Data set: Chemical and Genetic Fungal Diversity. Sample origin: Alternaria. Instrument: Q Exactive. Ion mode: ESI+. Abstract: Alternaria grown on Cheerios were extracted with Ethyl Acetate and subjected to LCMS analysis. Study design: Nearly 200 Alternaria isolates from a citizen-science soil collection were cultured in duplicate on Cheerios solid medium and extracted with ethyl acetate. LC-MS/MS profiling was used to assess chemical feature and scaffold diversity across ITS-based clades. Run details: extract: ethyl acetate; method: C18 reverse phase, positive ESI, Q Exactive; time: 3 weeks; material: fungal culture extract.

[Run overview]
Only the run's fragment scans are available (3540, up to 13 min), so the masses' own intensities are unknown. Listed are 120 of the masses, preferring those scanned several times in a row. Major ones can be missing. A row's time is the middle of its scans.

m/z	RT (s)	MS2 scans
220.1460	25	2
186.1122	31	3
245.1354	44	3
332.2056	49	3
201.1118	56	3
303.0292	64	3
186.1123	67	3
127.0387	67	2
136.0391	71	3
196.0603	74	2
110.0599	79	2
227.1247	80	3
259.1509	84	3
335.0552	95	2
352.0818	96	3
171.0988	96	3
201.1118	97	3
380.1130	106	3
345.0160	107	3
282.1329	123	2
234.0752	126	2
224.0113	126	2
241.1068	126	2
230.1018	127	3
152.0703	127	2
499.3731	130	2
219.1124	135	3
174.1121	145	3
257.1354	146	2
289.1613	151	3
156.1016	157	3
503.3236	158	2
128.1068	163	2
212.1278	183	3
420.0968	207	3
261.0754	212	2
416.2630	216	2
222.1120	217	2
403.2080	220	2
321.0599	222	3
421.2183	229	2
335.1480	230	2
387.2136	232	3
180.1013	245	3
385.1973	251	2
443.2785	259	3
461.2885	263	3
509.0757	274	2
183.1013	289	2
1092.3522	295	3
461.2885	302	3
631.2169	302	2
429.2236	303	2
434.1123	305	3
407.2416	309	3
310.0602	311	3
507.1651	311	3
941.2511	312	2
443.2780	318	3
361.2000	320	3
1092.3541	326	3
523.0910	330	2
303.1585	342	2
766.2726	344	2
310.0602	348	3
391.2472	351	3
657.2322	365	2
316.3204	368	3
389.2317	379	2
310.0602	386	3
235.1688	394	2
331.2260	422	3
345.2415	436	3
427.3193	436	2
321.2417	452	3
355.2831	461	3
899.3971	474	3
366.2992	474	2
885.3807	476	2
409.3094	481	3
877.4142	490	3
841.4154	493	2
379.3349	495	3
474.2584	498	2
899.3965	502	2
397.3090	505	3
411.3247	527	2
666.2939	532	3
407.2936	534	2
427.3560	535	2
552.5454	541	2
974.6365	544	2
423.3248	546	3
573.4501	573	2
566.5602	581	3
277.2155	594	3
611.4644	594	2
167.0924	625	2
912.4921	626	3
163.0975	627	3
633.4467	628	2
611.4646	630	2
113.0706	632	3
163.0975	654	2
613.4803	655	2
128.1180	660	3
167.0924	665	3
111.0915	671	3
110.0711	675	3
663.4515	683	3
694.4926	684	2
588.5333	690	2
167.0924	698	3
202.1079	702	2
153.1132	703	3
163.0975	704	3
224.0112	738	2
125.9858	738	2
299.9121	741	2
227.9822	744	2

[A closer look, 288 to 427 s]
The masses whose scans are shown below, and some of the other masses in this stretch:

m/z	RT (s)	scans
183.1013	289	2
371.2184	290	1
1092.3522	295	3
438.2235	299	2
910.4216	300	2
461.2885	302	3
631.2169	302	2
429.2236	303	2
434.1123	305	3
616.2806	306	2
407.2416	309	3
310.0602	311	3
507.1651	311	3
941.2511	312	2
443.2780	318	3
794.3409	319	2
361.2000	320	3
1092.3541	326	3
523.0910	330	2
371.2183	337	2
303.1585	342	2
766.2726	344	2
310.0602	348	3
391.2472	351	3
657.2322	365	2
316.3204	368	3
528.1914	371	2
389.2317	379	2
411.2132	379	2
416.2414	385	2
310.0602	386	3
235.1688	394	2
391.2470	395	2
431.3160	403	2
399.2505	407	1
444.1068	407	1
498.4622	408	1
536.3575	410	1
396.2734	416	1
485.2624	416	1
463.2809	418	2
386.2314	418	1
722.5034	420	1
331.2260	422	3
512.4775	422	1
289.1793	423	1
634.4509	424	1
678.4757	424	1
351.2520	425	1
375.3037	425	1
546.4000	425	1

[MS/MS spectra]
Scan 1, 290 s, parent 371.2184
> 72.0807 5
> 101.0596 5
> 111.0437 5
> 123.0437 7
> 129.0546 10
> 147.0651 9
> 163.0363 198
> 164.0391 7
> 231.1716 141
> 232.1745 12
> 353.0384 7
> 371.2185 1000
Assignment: Likely formula C21H32O4 ([M+Na]+, ion C21H32NaO4+). Estimated probability 0.91.
Annotated peaks: 129.0546 C6H9O3+; 147.0651 C6H11O4+; 163.0363 C7H8NaO3+; 231.1716 C14H24NaO+ loss of C7H8O3; 371.2185 C21H32NaO4+ (precursor)
Chance of each structure for C21H32O4 [M+Na]+: ACTG toxin B, CC(C)=CCC=C(C)C1CCC(C)(O)C1CC1=C(O)CCC(O)C1=O: 4%; CC(C)=CCCC(C)C1(O)CCC2(C)OC3=C(CC21)C(=O)C(O)CC3: 4%; Tricycloalternarene I, CC(C)=CCCC(C)(O)C1CCC2(C)OC3=C(CC12)C(=O)C(O)CC3: 4%; not listed: 88%

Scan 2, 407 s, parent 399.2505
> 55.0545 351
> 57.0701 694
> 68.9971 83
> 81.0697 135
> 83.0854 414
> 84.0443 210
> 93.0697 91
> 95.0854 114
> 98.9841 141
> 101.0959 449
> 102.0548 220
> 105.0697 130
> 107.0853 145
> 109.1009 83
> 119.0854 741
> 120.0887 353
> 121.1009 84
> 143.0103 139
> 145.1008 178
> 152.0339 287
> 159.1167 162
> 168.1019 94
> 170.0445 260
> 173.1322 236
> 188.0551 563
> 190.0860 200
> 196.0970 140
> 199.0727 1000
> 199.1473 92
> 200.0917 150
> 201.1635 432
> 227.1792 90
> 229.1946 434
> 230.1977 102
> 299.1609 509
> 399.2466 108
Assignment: Tri(butoxyethyl)phosphate, CCCCOCCOP(=O)(OCCOCCCC)OCCOCCCC; C18H39O7P, [M+H]+. No standard was run. Estimated probability 1.00.
Annotated peaks: 55.0545 C4H7+; 57.0701 C4H9+ from *CCCC; 68.9971 C3HO2+; 81.0697 C6H9+; 83.0854 C6H11+; 93.0697 C7H9+; 95.0854 C7H11+; 98.9841 H4O4P+; 101.0959 C6H13O+ from *CCOCCCC; 105.0697 C8H9+; 107.0853 C8H11+; 109.1009 C8H13+; 119.0854 C9H11+; 121.1009 C9H13+; 143.0103 C2H8O5P+; 145.1008 C11H13+; 159.1167 C12H15+; 173.1322 C13H17+; 199.0727 C6H16O5P+; 199.1473 C15H19+; 201.1635 C15H21+; 229.1946 C17H25+; 299.1609 C12H28O6P+ from *OP(=O)(OCCOCCCC)OCCOCCCC; 399.2466 C18H40O7P+ (precursor)
Chance of each structure for C18H39O7P [M+H]+: Tri(butoxyethyl)phosphate, CCCCOCCOP(=O)(OCCOCCCC)OCCOCCCC: 100%; not listed: 0%

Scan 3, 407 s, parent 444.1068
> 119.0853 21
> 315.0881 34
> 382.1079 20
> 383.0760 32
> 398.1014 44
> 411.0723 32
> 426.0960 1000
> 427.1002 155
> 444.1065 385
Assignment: Likely formula C25H17NO7 ([M+H]+, ion C25H18NO7+). Estimated probability 0.74.
Annotated peaks: 398.1014 C24H16NO5+ loss of CH2O2; 426.0960 C25H16NO6+ loss of H2O; 444.1065 C25H18NO7+ (precursor)
Chance of each structure for C25H17NO7 [M+H]+: COc1ccc2c3c(n(-c4ccc(O)c(C(=O)O)c4)c(=O)c2c1OC)-c1ccccc1C3=O: 35%; not listed: 65%

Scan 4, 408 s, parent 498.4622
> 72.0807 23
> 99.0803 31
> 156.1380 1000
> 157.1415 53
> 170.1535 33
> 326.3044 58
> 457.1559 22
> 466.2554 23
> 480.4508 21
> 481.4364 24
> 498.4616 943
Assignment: Likely formula C29H59N3O3 ([M+H]+, ion C29H60N3O3+). Estimated probability 0.73.
Annotated peaks: 156.1380 C9H18NO+; 326.3044 C20H40NO2+ loss of C9H20N2O; 498.4616 C29H60N3O3+ (precursor)

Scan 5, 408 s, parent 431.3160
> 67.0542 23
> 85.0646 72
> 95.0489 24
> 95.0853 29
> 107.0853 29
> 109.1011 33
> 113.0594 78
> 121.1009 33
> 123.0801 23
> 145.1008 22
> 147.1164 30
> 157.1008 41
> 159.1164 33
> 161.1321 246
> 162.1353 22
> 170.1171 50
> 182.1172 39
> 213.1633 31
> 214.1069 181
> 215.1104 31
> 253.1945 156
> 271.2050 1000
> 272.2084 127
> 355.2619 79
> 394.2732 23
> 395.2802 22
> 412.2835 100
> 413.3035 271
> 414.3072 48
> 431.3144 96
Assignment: Likely formula C27H42O4 ([M+H]+, ion C27H43O4+). Estimated probability 0.96. Class: Steroids and steroid derivatives.
Annotated peaks: 85.0646 C5H9O+; 113.0594 C6H9O2+; 157.1008 C12H13+; 161.1321 C12H17+; 253.1945 C19H25+ loss of C8H18O4; 271.2050 C19H27O+ loss of C8H16O3; 355.2619 C24H35O2+ loss of C3H8O2; 413.3035 C27H41O3+ loss of H2O; 431.3144 C27H43O4+ (precursor)

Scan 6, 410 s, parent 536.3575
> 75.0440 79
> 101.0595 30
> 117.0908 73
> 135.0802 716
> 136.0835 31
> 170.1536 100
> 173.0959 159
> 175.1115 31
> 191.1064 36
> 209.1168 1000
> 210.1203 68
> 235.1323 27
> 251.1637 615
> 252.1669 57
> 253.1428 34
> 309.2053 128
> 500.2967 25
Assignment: Likely formula C30H46O7 ([M+NH4]+, ion C30H50NO7+). Estimated probability 0.97. Class: Benzene and substituted derivatives.
Annotated peaks: 75.0440 C3H7O2+; 117.0908 C6H13O2+; 135.0802 C9H11O+; 170.1536 C10H20NO+; 173.0959 C12H13O+; 209.1168 C12H17O3+; 251.1637 C15H23O3+; 309.2053 C18H29O4+

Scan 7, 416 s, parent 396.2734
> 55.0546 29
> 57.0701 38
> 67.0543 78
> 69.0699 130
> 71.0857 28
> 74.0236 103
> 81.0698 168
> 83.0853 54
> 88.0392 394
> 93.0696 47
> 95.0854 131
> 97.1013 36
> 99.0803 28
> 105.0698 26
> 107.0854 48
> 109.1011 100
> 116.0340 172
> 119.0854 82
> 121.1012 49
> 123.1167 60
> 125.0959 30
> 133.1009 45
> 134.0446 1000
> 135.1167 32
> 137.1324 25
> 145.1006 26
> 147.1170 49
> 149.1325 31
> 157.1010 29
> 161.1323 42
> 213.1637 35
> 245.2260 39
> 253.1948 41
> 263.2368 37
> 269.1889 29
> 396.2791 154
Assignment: Likely formula C22H37NO5 ([M+H]+, ion C22H38NO5+). Estimated probability 0.98.
Annotated peaks: 67.0543 C5H7+; 69.0699 C5H9+; 74.0236 C2H4NO2+; 81.0698 C6H9+; 83.0853 C6H11+; 88.0392 C3H6NO2+; 93.0696 C7H9+; 95.0854 C7H11+; 107.0854 C8H11+; 109.1011 C8H13+; 116.0340 C4H6NO3+; 119.0854 C9H11+; 121.1012 C9H13+; 123.1167 C9H15+; 133.1009 C10H13+; 134.0446 C4H8NO4+; 147.1170 C11H15+; 161.1323 C12H17+; 253.1948 C19H25+

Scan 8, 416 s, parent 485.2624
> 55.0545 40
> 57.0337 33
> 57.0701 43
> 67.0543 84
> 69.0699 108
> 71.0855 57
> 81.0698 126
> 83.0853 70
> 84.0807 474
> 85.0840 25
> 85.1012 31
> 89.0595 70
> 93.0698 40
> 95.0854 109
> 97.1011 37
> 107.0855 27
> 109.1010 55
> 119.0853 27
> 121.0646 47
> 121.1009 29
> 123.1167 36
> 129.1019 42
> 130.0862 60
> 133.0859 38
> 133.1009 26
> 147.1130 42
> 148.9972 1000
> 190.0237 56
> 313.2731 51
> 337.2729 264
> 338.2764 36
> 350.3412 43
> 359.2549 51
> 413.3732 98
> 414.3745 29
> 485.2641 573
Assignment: Fragments with one fitting formula: 130.0862 C6H12NO2+, 109.1010 C8H13+, 95.0854 C7H11+, 89.0595 C4H9O2+, 84.0807 C5H10N+, 83.0853 C6H11+, 81.0698 C6H9+, 71.0855 C5H11+, 69.0699 C5H9+, 67.0543 C5H7+. Often a marker: 84.0807 (lysine or pipecolate immonium); isomers are possible.

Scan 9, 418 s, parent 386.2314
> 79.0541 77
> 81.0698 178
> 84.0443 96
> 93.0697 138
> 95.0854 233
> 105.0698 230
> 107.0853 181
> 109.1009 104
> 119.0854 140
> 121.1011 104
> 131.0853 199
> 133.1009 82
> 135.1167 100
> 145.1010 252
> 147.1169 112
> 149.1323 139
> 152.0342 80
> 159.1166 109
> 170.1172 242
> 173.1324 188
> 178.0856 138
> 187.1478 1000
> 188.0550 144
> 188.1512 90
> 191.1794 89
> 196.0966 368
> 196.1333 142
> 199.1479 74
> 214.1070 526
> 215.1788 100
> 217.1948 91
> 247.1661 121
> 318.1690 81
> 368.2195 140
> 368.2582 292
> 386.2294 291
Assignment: Likely formula C23H31NO4 ([M+H]+, ion C23H32NO4+). Estimated probability 0.93.
Annotated peaks: 79.0541 C6H7+; 81.0698 C6H9+; 84.0443 C4H6NO+; 93.0697 C7H9+; 95.0854 C7H11+; 105.0698 C8H9+; 107.0853 C8H11+; 109.1009 C8H13+; 119.0854 C9H11+; 121.1011 C9H13+; 131.0853 C10H11+; 133.1009 C10H13+; 135.1167 C10H15+; 145.1010 C11H13+; 147.1169 C11H15+; 149.1323 C11H17+; 152.0342 C7H6NO3+; 159.1166 C12H15+; 170.1172 C9H16NO2+; 173.1324 C13H17+; 178.0856 C10H12NO2+; 187.1478 C14H19+ loss of C9H13NO4; 191.1794 C14H23+ loss of C9H9NO4; 196.0966 C10H14NO3+ loss of C13H18O; 196.1333 C11H18NO2+ loss of C12H14O2; 199.1479 C15H19+ loss of C8H13NO4; 214.1070 C10H16NO4+ loss of C13H16; 215.1788 C16H23+ loss of C7H9NO4; 217.1948 C16H25+ loss of C7H7NO4; 318.1690 C18H24NO4+ loss of C5H8; 386.2294 C23H32NO4+ (precursor)

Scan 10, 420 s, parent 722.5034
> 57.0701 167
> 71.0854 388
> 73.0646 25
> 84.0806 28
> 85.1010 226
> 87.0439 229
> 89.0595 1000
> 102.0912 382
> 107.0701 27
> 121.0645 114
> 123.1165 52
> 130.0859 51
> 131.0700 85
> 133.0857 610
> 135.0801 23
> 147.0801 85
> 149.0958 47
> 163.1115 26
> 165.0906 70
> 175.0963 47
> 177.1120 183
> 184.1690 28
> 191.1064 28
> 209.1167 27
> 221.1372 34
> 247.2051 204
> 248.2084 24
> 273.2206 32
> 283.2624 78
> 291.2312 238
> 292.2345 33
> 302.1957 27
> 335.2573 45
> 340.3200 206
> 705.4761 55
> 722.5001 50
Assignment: The ion is C37H72NO12+. Estimated probability 0.98.
Annotated peaks: 57.0701 C4H9+; 71.0854 C5H11+; 85.1010 C6H13+; 87.0439 C4H7O2+; 89.0595 C4H9O2+; 121.0645 C8H9O+; 123.1165 C9H15+; 131.0700 C6H11O3+; 133.0857 C6H13O3+; 147.0801 C10H11O+; 149.0958 C10H13O+; 165.0906 C10H13O2+; 175.0963 C8H15O4+; 177.1120 C8H17O4+; 247.2051 C17H27O+; 283.2624 C18H35O2+; 291.2312 C19H31O2+; 335.2573 C21H35O3+; 340.3200 C21H42NO2+; 705.4761 C37H69O12+ loss of NH3; 722.5001 C37H72NO12+ (precursor)

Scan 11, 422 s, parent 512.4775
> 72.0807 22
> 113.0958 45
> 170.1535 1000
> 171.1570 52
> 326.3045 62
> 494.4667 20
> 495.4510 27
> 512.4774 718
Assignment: Best ion formula, uncertain: C30H62N3O3+. Estimated probability 0.67.
Annotated peaks: 113.0958 C7H13O+; 170.1535 C10H20NO+; 326.3045 C20H40NO2+ loss of C10H22N2O; 512.4774 C30H62N3O3+ (precursor)

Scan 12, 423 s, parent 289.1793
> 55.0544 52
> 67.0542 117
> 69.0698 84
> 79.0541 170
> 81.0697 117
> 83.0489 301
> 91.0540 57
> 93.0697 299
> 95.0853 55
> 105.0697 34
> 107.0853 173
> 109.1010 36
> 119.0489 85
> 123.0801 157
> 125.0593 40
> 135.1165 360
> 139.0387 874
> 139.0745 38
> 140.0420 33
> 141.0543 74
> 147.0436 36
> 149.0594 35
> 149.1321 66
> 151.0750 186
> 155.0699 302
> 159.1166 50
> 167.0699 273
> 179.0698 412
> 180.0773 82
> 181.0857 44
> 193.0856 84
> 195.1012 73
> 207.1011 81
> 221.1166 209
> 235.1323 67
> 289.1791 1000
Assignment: The ion is C18H25O3+. Estimated probability 1.00.
Annotated peaks: 55.0544 C4H7+; 67.0542 C5H7+; 69.0698 C5H9+; 79.0541 C6H7+; 81.0697 C6H9+; 83.0489 C5H7O+; 91.0540 C7H7+ loss of C11H18O3; 93.0697 C7H9+ loss of C11H16O3; 95.0853 C7H11+ loss of C11H14O3; 107.0853 C8H11+ loss of C10H14O3; 109.1010 C8H13+ loss of C10H12O3; 119.0489 C8H7O+ loss of C10H18O2; 123.0801 C8H11O+ loss of C10H14O2; 125.0593 C7H9O2+ loss of C11H16O; 135.1165 C10H15+ loss of C8H10O3; 139.0387 C7H7O3+ loss of C11H18; 139.0745 C8H11O2+ loss of C10H14O; 141.0543 C7H9O3+ loss of C11H16; 147.0436 C9H7O2+ loss of C9H18O; 149.0594 C9H9O2+ loss of C9H16O; 149.1321 C11H17+ loss of C7H8O3; 151.0750 C9H11O2+ loss of C9H14O; 155.0699 C8H11O3+ loss of C10H14; 159.1166 C12H15+ loss of C6H10O3; 167.0699 C9H11O3+ loss of C9H14; 179.0698 C10H11O3+ loss of C8H14; 181.0857 C10H13O3+ loss of C8H12; 193.0856 C11H13O3+ loss of C7H12; 195.1012 C11H15O3+ loss of C7H10; 207.1011 C12H15O3+ loss of C6H10; 221.1166 C13H17O3+ loss of C5H8; 235.1323 C14H19O3+ loss of C4H6; 289.1791 C18H25O3+ (precursor)

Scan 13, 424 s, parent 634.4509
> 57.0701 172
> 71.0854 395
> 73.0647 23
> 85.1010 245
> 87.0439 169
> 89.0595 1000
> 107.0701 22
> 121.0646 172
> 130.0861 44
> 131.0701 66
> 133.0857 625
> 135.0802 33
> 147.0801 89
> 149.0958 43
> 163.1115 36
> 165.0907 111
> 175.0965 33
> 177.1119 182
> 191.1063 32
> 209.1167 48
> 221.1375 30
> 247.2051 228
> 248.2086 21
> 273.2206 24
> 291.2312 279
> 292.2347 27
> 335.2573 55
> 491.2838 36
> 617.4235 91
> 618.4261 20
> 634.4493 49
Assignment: Level 2: Nonoxynol-9 | C33H60O10 | [M+NH4]+ | c1cc(CCCCCCCCC)ccc1OCCOCCOCCOCCOCCOCCOCCOCCOCCO.
Annotated peaks: 57.0701 C4H9+ from *CCCC; 71.0854 C5H11+ from *CCCCC; 85.1010 C6H13+ from *CCCCCC; 87.0439 C4H7O2+; 89.0595 C4H9O2+ from *CCOCCO; 107.0701 C4H11O3+ from *OCCOCCO; 121.0646 C8H9O+; 131.0701 C6H11O3+; 133.0857 C6H13O3+ from *CCOCCOCCO; 135.0802 C9H11O+; 147.0801 C10H11O+; 149.0958 C10H13O+; 163.1115 C11H15O+; 165.0907 C10H13O2+; 175.0965 C8H15O4+; 177.1119 C8H17O4+ from *CCOCCOCCOCCO; 191.1063 C12H15O2+; 209.1167 C12H17O3+; 221.1375 C10H21O5+ from *CCOCCOCCOCCOCCO; 247.2051 C17H27O+ from *CCOc1ccc(CCCCCCCCC)cc1; 273.2206 C19H29O+; 291.2312 C19H31O2+ from *CCOCCOc1ccc(CCCCCCCCC)cc1; 335.2573 C21H35O3+ from *CCOCCOCCOc1ccc(CCCCCCCCC)cc1; 491.2838 C24H43O10+ from *c1ccc(OCCOCCOCCOCCOCCOCCOCCOCCOCCO)cc1; 617.4235 C33H61O10+ loss of NH3; 634.4493 C33H64NO10+ (precursor)

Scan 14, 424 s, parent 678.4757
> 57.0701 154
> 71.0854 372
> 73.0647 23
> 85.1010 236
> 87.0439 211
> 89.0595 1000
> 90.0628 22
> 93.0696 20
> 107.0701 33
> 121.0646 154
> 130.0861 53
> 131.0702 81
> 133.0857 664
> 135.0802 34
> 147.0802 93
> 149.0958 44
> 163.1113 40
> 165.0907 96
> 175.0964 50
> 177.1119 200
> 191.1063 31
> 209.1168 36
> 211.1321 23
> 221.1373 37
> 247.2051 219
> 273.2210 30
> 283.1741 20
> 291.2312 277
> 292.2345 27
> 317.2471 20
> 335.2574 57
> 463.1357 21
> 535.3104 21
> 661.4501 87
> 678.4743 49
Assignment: The ion is C35H68NO11+. Estimated probability 0.99. Class: Phenol ethers.
Annotated peaks: 57.0701 C4H9+; 71.0854 C5H11+; 85.1010 C6H13+; 87.0439 C4H7O2+; 89.0595 C4H9O2+; 121.0646 C8H9O+; 131.0702 C6H11O3+; 133.0857 C6H13O3+; 147.0802 C10H11O+; 149.0958 C10H13O+; 165.0907 C10H13O2+; 175.0964 C8H15O4+; 177.1119 C8H17O4+; 247.2051 C17H27O+; 291.2312 C19H31O2+; 335.2574 C21H35O3+; 661.4501 C35H65O11+ loss of NH3; 678.4743 C35H68NO11+ (precursor)

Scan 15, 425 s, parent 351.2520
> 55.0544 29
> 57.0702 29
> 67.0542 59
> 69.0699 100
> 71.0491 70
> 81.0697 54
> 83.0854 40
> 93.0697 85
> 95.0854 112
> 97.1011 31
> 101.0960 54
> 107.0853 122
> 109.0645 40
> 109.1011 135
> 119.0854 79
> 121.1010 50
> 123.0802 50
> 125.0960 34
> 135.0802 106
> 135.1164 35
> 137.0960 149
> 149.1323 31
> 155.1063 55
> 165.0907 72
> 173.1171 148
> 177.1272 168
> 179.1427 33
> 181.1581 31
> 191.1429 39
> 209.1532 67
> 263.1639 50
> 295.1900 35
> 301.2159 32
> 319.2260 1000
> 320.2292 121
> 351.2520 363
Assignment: Likely formula C21H34O4 ([M+H]+, ion C21H35O4+). Estimated probability 0.81.
Annotated peaks: 67.0542 C5H7+; 69.0699 C5H9+; 71.0491 C4H7O+; 81.0697 C6H9+; 83.0854 C6H11+; 93.0697 C7H9+; 95.0854 C7H11+; 101.0960 C6H13O+; 107.0853 C8H11+; 109.0645 C7H9O+; 109.1011 C8H13+; 119.0854 C9H11+; 121.1010 C9H13+; 123.0802 C8H11O+; 135.0802 C9H11O+; 137.0960 C9H13O+; 155.1063 C9H15O2+ loss of C12H20O2; 165.0907 C10H13O2+ loss of C11H22O2; 173.1171 C9H17O3+ loss of C12H18O; 177.1272 C12H17O+ loss of C9H18O3; 209.1532 C13H21O2+ loss of C8H14O2; 263.1639 C16H23O3+ loss of C5H12O; 319.2260 C20H31O3+ loss of CH4O; 351.2520 C21H35O4+ (precursor)

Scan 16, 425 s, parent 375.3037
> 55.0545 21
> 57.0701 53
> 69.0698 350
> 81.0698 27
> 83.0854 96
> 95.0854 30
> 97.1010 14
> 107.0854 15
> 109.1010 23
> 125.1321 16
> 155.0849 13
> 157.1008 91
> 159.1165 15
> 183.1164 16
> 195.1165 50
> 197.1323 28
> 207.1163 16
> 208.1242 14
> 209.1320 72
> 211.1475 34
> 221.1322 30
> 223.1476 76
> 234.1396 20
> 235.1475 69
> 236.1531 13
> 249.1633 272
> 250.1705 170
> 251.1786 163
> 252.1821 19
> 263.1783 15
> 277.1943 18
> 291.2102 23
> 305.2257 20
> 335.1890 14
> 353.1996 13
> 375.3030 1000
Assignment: The ion is C28H39+. Estimated probability 1.00.
Annotated peaks: 55.0545 C4H7+; 57.0701 C4H9+; 69.0698 C5H9+; 81.0698 C6H9+; 83.0854 C6H11+; 95.0854 C7H11+; 107.0854 C8H11+; 109.1010 C8H13+; 125.1321 C9H17+; 157.1008 C12H13+; 159.1165 C12H15+; 183.1164 C14H15+ loss of C14H24; 195.1165 C15H15+ loss of C13H24; 197.1323 C15H17+ loss of C13H22; 207.1163 C16H15+ loss of C12H24; 209.1320 C16H17+ loss of C12H22; 211.1475 C16H19+ loss of C12H20; 221.1322 C17H17+ loss of C11H22; 223.1476 C17H19+ loss of C11H20; 235.1475 C18H19+ loss of C10H20; 249.1633 C19H21+ loss of C9H18; 250.1705 C19H22+•; 251.1786 C19H23+ loss of C9H16; 263.1783 C20H23+ loss of C8H16; 277.1943 C21H25+ loss of C7H14; 291.2102 C22H27+ loss of C6H12; 305.2257 C23H29+ loss of C5H10; 375.3030 C28H39+ (precursor)

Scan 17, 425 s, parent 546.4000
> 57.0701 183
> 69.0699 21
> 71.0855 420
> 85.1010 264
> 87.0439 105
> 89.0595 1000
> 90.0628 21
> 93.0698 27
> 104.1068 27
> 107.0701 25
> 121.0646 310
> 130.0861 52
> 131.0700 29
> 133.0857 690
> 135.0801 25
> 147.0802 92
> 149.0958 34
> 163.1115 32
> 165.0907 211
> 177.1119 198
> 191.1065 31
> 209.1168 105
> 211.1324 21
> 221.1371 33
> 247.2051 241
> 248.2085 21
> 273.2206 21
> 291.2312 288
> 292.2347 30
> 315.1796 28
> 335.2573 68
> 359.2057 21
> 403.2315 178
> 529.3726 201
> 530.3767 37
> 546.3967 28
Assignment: The ion is C29H56NO8+. Estimated probability 1.00.
Annotated peaks: 57.0701 C4H9+; 71.0855 C5H11+; 85.1010 C6H13+; 87.0439 C4H7O2+; 121.0646 C8H9O+; 147.0802 C10H11O+; 165.0907 C10H13O2+; 209.1168 C12H17O3+; 247.2051 C17H27O+; 291.2312 C19H31O2+; 403.2315 C20H35O8+ loss of C9H21N; 529.3726 C29H53O8+ loss of NH3; 546.3967 C29H56NO8+ (precursor)

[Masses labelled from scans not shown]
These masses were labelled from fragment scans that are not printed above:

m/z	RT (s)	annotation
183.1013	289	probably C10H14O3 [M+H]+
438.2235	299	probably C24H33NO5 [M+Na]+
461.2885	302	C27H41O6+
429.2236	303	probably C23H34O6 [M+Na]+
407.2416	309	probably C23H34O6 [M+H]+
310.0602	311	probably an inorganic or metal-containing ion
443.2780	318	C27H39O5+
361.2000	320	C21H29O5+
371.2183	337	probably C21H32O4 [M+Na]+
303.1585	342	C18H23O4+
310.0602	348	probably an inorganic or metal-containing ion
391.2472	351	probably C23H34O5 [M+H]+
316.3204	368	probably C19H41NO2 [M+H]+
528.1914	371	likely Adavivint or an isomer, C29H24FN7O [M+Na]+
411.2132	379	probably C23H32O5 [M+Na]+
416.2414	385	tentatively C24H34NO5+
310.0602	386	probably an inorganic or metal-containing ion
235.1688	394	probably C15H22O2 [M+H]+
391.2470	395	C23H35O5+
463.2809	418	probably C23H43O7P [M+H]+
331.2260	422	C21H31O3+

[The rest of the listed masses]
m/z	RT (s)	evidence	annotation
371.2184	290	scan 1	probably C21H32O4 [M+Na]+
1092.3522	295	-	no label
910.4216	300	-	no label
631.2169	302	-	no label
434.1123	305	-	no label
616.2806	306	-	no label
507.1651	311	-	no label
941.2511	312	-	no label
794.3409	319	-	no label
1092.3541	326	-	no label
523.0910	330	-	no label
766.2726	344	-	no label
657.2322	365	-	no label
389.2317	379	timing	probably [M+H]+ of the molecule that gives 411.2132 (C23H32O5)
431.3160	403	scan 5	probably C27H42O4 [M+H]+
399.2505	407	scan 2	Tri(butoxyethyl)phosphate, C18H39O7P [M+H]+, usually a lab contaminant
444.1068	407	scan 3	probably C25H17NO7 [M+H]+
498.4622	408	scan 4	probably C29H59N3O3 [M+H]+
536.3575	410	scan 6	probably C30H46O7 [M+NH4]+
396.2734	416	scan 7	probably C22H37NO5 [M+H]+
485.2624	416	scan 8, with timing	probably [M+Na]+ of the molecule that gives 463.2809 (C23H43O7P)
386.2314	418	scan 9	probably C23H31NO4 [M+H]+
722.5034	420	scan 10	C37H72NO12+
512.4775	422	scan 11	tentatively C30H62N3O3+
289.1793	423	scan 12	C18H25O3+
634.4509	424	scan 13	putatively Nonoxynol-9, C33H60O10 [M+NH4]+, usually a lab contaminant
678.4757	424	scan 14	C35H68NO11+
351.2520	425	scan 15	probably C21H34O4 [M+H]+
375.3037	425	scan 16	C28H39+
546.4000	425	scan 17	C29H56NO8+

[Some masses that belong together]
- At 379 s, 2 masses probably come from one molecule, C23H32O5: 411.2132 [M+Na]+ and 389.2317 [M+H]+.
- At 418 s, 2 masses probably come from one molecule, C23H43O7P: 463.2809 [M+H]+ and 485.2624 [M+Na]+.